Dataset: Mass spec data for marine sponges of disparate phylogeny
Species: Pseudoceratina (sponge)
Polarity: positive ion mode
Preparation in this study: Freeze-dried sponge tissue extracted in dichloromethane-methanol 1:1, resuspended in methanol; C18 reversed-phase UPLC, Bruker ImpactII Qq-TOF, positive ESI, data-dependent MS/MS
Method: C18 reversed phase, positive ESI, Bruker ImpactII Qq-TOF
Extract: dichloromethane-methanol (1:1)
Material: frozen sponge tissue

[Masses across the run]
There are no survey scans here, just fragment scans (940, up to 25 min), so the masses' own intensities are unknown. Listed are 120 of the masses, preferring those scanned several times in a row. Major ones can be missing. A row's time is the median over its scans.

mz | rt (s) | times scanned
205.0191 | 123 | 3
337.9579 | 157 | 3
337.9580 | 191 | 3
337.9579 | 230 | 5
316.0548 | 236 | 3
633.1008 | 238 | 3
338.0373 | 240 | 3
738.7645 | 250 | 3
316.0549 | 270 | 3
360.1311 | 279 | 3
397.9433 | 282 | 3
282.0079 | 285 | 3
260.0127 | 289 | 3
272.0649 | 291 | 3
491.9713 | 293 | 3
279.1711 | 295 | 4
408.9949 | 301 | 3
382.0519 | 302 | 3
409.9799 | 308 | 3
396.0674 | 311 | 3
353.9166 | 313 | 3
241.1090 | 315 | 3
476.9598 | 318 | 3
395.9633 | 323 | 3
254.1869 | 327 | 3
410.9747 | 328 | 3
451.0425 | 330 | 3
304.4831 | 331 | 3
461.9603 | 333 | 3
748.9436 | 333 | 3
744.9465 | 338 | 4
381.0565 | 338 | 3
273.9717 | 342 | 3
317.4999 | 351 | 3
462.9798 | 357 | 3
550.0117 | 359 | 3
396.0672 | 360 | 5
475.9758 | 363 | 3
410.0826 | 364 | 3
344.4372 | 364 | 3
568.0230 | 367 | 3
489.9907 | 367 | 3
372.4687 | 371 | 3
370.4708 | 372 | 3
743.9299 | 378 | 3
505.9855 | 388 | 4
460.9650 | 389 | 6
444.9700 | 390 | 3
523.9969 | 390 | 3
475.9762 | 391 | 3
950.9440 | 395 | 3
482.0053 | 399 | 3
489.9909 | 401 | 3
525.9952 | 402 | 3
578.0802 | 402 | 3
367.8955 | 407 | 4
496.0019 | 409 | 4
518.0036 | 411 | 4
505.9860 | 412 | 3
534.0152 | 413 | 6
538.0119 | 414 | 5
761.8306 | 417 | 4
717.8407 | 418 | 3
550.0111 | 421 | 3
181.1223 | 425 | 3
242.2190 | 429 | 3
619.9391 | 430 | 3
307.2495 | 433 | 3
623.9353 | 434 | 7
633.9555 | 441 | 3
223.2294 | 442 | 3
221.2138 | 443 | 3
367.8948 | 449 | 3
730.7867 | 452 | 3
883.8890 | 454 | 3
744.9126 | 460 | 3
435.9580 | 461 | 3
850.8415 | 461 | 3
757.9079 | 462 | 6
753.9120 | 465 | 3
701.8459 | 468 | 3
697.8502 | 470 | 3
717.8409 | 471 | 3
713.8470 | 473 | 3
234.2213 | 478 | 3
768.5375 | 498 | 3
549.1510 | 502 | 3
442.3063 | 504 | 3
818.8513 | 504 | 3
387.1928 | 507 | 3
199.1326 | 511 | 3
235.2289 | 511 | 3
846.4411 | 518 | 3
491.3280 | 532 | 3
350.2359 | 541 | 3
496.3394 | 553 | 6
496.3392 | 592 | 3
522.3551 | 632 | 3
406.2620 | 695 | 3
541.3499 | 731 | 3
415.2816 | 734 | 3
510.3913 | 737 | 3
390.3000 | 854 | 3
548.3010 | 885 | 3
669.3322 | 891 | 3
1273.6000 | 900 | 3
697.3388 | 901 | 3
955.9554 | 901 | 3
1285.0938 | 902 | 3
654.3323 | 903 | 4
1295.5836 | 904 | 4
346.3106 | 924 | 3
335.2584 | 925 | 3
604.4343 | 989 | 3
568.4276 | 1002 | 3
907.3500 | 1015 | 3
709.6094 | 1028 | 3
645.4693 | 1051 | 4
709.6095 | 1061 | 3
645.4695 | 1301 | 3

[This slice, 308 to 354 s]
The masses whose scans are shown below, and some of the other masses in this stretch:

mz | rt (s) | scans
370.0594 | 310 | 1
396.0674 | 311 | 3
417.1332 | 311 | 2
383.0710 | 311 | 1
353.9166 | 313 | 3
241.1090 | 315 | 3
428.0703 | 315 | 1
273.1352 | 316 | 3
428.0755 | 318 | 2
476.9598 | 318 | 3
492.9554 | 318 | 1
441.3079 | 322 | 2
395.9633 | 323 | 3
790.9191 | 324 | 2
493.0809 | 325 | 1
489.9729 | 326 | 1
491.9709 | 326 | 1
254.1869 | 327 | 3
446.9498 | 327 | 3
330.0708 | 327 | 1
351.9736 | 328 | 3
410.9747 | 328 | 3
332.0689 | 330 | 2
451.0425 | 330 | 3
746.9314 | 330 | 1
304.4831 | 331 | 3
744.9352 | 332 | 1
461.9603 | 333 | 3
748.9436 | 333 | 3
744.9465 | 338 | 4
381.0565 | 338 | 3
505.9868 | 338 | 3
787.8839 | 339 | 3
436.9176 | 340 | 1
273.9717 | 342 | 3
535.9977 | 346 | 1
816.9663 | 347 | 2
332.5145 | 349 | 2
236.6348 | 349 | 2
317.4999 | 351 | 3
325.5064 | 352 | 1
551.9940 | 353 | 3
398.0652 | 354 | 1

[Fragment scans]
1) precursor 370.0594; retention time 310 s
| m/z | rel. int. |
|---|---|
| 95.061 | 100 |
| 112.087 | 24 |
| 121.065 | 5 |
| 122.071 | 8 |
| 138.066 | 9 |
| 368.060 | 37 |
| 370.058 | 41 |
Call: Fragments with one fitting formula: 138.066 C6H8N3O+, 121.065 C8H9O+, 95.061 C5H7N2+.

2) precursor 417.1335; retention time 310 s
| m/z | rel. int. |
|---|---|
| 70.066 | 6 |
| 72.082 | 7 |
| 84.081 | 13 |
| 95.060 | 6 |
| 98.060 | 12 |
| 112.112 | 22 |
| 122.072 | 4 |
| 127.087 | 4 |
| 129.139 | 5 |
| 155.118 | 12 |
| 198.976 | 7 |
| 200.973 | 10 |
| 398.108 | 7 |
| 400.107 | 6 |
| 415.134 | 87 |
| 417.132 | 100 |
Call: Fragments with one fitting formula: 155.118 C8H15N2O+, 112.112 C7H14N+, 98.060 C5H8NO+, 95.060 C5H7N2+, 84.081 C5H10N+.

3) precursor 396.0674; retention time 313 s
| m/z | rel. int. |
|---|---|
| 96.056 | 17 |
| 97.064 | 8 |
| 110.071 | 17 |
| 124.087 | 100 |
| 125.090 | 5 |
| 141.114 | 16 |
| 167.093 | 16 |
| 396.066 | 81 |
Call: Fragment formulas: 167.093 C7H11N4O+, 141.114 C6H13N4+, 124.087 C6H10N3+, 110.071 C5H8N3+, 96.056 C4H6N3+. Ion C15H19BrN5O3+, likely [M+H]+ of C15H18BrN5O3; structure open. Estimated probability 0.93.
Possible structures for C15H18BrN5O3 [M+H]+ (probability):
- N=c1[nH]cc(CCCNC(=O)C(Cc2ccc(O)c(Br)c2)=NO)[nH]1 (in silico) (0.22)
- other (0.78)

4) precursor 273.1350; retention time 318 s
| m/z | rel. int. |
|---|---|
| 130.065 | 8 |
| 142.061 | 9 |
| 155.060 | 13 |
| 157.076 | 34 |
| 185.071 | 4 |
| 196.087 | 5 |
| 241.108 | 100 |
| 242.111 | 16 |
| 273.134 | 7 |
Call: Ion formula probably C14H17N4O2+. Another ion of the same compound would help confirm this. Estimated probability 0.74.

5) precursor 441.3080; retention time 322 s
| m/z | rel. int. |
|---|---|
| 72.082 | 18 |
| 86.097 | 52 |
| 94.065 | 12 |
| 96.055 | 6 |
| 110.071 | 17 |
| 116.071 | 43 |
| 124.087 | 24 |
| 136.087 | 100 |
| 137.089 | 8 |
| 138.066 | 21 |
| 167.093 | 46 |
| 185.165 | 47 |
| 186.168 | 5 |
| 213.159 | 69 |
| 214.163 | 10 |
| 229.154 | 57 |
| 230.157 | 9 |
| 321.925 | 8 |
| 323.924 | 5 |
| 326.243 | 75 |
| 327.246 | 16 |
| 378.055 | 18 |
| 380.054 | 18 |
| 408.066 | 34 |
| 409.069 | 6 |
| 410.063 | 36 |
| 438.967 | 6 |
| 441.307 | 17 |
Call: Fragment formulas: 326.243 C17H32N3O3+, 229.154 C11H21N2O3+, 213.159 C11H21N2O2+, 185.165 C10H21N2O+, 136.087 C7H10N3+, 86.097 C5H12N+. Ion C22H41N4O5+, likely [M+H]+ of C22H40N4O5; structure open. Estimated probability 0.99.

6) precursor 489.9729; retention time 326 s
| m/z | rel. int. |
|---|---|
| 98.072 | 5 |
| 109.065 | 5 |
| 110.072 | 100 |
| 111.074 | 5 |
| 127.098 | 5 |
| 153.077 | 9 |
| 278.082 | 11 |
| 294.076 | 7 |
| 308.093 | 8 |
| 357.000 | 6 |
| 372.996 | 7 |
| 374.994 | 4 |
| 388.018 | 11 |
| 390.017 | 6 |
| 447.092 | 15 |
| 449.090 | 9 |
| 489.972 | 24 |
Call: Peaks explained: 153.077 C6H9N4O+, 110.072 C5H8N3+. [M+H]+ of C15H17Br2N5O4; a weak lead is purealidin J, COC1=C(Br)C(O)C2(C=C1Br)CC(C(=O)NCCc1c[nH]c(N)n1)=NO2 or something close to it. Estimated probability 0.50.
Possible structures for C15H17Br2N5O4 [M+H]+ (probability):
- purealidin J, COC1=C(Br)C(O)C2(C=C1Br)CC(C(=O)NCCc1c[nH]c(N)n1)=NO2 (0.40)
- COc1c(Br)cc(CC(=NO)C(=O)NCCc2c[nH]c(N)n2)c(O)c1Br (0.19)
- other (0.41)

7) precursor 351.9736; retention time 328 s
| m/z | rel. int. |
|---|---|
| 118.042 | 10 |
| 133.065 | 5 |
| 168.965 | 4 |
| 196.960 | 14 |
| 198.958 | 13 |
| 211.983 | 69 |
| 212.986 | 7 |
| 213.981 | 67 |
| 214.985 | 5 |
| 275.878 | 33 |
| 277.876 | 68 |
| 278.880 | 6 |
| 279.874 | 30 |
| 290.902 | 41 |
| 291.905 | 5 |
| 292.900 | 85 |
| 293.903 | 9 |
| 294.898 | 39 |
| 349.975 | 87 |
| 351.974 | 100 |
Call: Likely inorganic or metal-containing ion. Estimated probability 0.80.

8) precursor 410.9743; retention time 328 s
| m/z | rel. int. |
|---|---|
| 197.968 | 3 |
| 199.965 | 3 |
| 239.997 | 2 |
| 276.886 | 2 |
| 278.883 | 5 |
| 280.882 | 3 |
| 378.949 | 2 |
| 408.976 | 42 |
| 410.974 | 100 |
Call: Likely inorganic or metal-containing ion. Estimated probability 0.80.

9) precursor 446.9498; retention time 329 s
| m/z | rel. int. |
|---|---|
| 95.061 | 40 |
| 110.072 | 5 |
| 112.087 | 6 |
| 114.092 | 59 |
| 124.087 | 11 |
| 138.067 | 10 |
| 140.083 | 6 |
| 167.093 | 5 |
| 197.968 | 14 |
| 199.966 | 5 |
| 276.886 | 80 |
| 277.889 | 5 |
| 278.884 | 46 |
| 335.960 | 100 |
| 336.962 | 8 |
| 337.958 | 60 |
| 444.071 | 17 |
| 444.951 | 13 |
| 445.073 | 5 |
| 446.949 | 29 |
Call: Fragments with one fitting formula: 114.092 C6H12NO+, 95.061 C5H7N2+.

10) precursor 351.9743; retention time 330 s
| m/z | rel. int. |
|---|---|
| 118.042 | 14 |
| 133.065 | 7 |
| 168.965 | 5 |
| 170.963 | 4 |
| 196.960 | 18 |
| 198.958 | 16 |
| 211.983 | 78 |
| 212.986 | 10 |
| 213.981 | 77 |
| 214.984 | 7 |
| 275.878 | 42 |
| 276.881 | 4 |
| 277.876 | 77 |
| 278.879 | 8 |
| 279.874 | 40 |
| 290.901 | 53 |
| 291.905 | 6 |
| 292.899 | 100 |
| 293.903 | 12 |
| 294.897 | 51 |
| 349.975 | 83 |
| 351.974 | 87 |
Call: Likely inorganic or metal-containing ion. Estimated probability 0.80.

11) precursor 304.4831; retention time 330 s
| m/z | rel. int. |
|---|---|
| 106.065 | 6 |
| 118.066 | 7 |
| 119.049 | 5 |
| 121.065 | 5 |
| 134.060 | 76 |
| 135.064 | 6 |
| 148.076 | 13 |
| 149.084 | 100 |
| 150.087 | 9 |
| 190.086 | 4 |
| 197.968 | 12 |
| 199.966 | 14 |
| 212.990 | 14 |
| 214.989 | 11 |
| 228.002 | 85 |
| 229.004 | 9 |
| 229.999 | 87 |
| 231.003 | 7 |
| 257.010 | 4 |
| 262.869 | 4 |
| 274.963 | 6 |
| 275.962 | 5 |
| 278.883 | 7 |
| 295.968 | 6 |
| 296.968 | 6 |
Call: Unknown.

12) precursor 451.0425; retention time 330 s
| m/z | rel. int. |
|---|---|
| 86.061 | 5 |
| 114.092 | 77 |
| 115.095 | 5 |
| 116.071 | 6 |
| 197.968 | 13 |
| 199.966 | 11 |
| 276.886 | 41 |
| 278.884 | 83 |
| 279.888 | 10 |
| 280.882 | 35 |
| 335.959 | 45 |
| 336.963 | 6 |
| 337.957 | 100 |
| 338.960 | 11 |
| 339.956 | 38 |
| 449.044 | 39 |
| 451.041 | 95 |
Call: Likely inorganic or metal-containing ion. Estimated probability 0.80.

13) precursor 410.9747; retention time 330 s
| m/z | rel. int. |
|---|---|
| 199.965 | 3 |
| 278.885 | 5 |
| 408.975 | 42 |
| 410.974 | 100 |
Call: Likely inorganic or metal-containing ion. A better scan would help confirm this. Estimated probability 0.78.

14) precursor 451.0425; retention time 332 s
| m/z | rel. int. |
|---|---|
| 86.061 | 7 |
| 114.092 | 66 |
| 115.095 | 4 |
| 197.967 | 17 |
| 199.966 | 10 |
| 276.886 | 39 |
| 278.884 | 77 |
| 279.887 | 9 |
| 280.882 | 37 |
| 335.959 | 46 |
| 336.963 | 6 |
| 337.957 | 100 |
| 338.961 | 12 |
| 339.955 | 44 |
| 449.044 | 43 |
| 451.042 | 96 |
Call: Likely inorganic or metal-containing ion. Estimated probability 0.80.

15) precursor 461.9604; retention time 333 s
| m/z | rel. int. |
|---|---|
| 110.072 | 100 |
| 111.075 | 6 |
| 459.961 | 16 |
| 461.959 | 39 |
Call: Ion formula probably C14H16Br2N5O3+. The selected precursor is its M+2 isotope peak. Estimated probability 0.56.

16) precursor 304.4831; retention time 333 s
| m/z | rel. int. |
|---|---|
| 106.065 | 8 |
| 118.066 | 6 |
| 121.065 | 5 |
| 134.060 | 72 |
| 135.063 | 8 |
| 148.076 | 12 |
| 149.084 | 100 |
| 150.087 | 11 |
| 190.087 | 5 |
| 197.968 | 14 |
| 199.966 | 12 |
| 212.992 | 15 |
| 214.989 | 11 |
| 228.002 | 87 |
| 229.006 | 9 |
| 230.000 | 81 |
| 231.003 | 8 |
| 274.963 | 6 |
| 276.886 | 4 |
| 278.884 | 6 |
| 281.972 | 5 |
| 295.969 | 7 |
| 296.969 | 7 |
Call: Not annotated.

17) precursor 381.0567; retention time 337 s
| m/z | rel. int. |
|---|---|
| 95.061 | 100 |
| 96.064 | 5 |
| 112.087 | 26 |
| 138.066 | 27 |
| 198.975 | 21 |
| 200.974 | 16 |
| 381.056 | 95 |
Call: Assigned product ions: 198.975 C8H8BrO+, 138.066 C6H8N3O+, 112.087 C5H10N3+, 95.061 C5H7N2+. [M+H]+ of C15H17BrN4O3, probably COc1ccc(CC(=NO)C(=O)NCCc2c[nH]cn2)cc1Br. Estimated probability 0.76.
Possible structures for C15H17BrN4O3 [M+H]+ (probability):
- COc1ccc(CC(=NO)C(=O)NCCc2c[nH]cn2)cc1Br (0.76)
- other (0.24)

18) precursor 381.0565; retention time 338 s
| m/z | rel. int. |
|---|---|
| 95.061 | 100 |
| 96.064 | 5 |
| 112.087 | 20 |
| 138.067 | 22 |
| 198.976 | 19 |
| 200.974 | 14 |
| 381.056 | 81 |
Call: Fragments: 138.067 C6H8N3O+, 95.061 C5H7N2+. [M+H]+ of C15H17BrN4O3, probably COc1ccc(CC(=NO)C(=O)NCCc2c[nH]cn2)cc1Br. Estimated probability 0.76.
Possible structures for C15H17BrN4O3 [M+H]+ (probability):
- COc1ccc(CC(=NO)C(=O)NCCc2c[nH]cn2)cc1Br (0.76)
- other (0.24)

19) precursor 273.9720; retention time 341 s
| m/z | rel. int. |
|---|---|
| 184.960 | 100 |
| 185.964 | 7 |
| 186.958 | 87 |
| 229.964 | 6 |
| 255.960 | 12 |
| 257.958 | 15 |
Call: Likely inorganic or metal-containing ion. Estimated probability 0.80.

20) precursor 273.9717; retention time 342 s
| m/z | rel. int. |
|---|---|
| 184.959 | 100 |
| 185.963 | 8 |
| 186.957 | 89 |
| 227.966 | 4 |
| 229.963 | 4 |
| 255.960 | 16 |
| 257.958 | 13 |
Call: Likely inorganic or metal-containing ion. Estimated probability 0.80.

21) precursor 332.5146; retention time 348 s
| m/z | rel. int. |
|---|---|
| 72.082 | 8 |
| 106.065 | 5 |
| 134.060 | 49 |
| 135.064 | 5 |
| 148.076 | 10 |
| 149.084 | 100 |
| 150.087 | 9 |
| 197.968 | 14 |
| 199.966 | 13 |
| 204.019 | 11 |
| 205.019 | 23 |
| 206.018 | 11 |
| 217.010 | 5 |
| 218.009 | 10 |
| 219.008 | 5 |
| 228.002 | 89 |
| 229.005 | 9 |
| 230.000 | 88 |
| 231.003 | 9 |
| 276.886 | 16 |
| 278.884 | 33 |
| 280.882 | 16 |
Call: Fragments with one fitting formula: 106.065 C7H8N+, 72.082 C4H10N+.

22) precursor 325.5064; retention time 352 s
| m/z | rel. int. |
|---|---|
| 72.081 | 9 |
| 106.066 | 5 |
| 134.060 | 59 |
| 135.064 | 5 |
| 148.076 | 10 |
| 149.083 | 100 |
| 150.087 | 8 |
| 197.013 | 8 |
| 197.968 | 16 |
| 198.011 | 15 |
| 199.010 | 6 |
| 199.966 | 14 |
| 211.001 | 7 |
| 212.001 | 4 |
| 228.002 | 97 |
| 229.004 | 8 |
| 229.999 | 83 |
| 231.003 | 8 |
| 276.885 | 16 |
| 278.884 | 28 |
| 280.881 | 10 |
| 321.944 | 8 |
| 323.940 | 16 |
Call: Fragments with one fitting formula: 106.066 C7H8N+, 72.081 C4H10N+.

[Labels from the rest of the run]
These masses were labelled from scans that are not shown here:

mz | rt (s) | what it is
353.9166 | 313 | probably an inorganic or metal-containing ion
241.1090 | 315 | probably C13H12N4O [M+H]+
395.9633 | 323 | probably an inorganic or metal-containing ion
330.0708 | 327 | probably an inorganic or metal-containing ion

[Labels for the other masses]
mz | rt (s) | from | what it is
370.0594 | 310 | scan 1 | unknown
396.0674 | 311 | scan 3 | probably C15H18BrN5O3 [M+H]+
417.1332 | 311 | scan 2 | unknown
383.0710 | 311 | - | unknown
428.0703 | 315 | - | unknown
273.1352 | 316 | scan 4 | tentatively C14H17N4O2+
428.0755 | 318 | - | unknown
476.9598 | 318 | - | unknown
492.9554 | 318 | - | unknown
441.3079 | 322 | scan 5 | probably C22H40N4O5 [M+H]+
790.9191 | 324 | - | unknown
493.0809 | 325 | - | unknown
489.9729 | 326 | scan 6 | tentatively purealidin J or an isomer, C15H17Br2N5O4 [M+H]+
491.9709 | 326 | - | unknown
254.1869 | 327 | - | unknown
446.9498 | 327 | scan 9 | unknown
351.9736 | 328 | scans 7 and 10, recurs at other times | probably an inorganic or metal-containing ion (perhaps background, or a peak's tail)
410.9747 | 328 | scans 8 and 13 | probably an inorganic or metal-containing ion
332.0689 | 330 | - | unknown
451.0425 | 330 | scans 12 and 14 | probably an inorganic or metal-containing ion
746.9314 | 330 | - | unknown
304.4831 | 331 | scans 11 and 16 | unknown
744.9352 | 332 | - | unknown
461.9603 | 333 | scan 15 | perhaps an isotope peak of C14H16Br2N5O3+
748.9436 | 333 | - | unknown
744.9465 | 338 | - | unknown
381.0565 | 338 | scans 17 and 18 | likely COc1ccc(CC(=NO)C(=O)NCCc2c[nH]cn2)cc1Br, C15H17BrN4O3 [M+H]+
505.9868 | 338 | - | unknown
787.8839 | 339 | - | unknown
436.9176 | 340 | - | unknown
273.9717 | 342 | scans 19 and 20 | probably an inorganic or metal-containing ion
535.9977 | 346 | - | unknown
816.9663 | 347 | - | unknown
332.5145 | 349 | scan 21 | unknown
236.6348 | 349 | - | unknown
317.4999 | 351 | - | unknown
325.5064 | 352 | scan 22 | unknown
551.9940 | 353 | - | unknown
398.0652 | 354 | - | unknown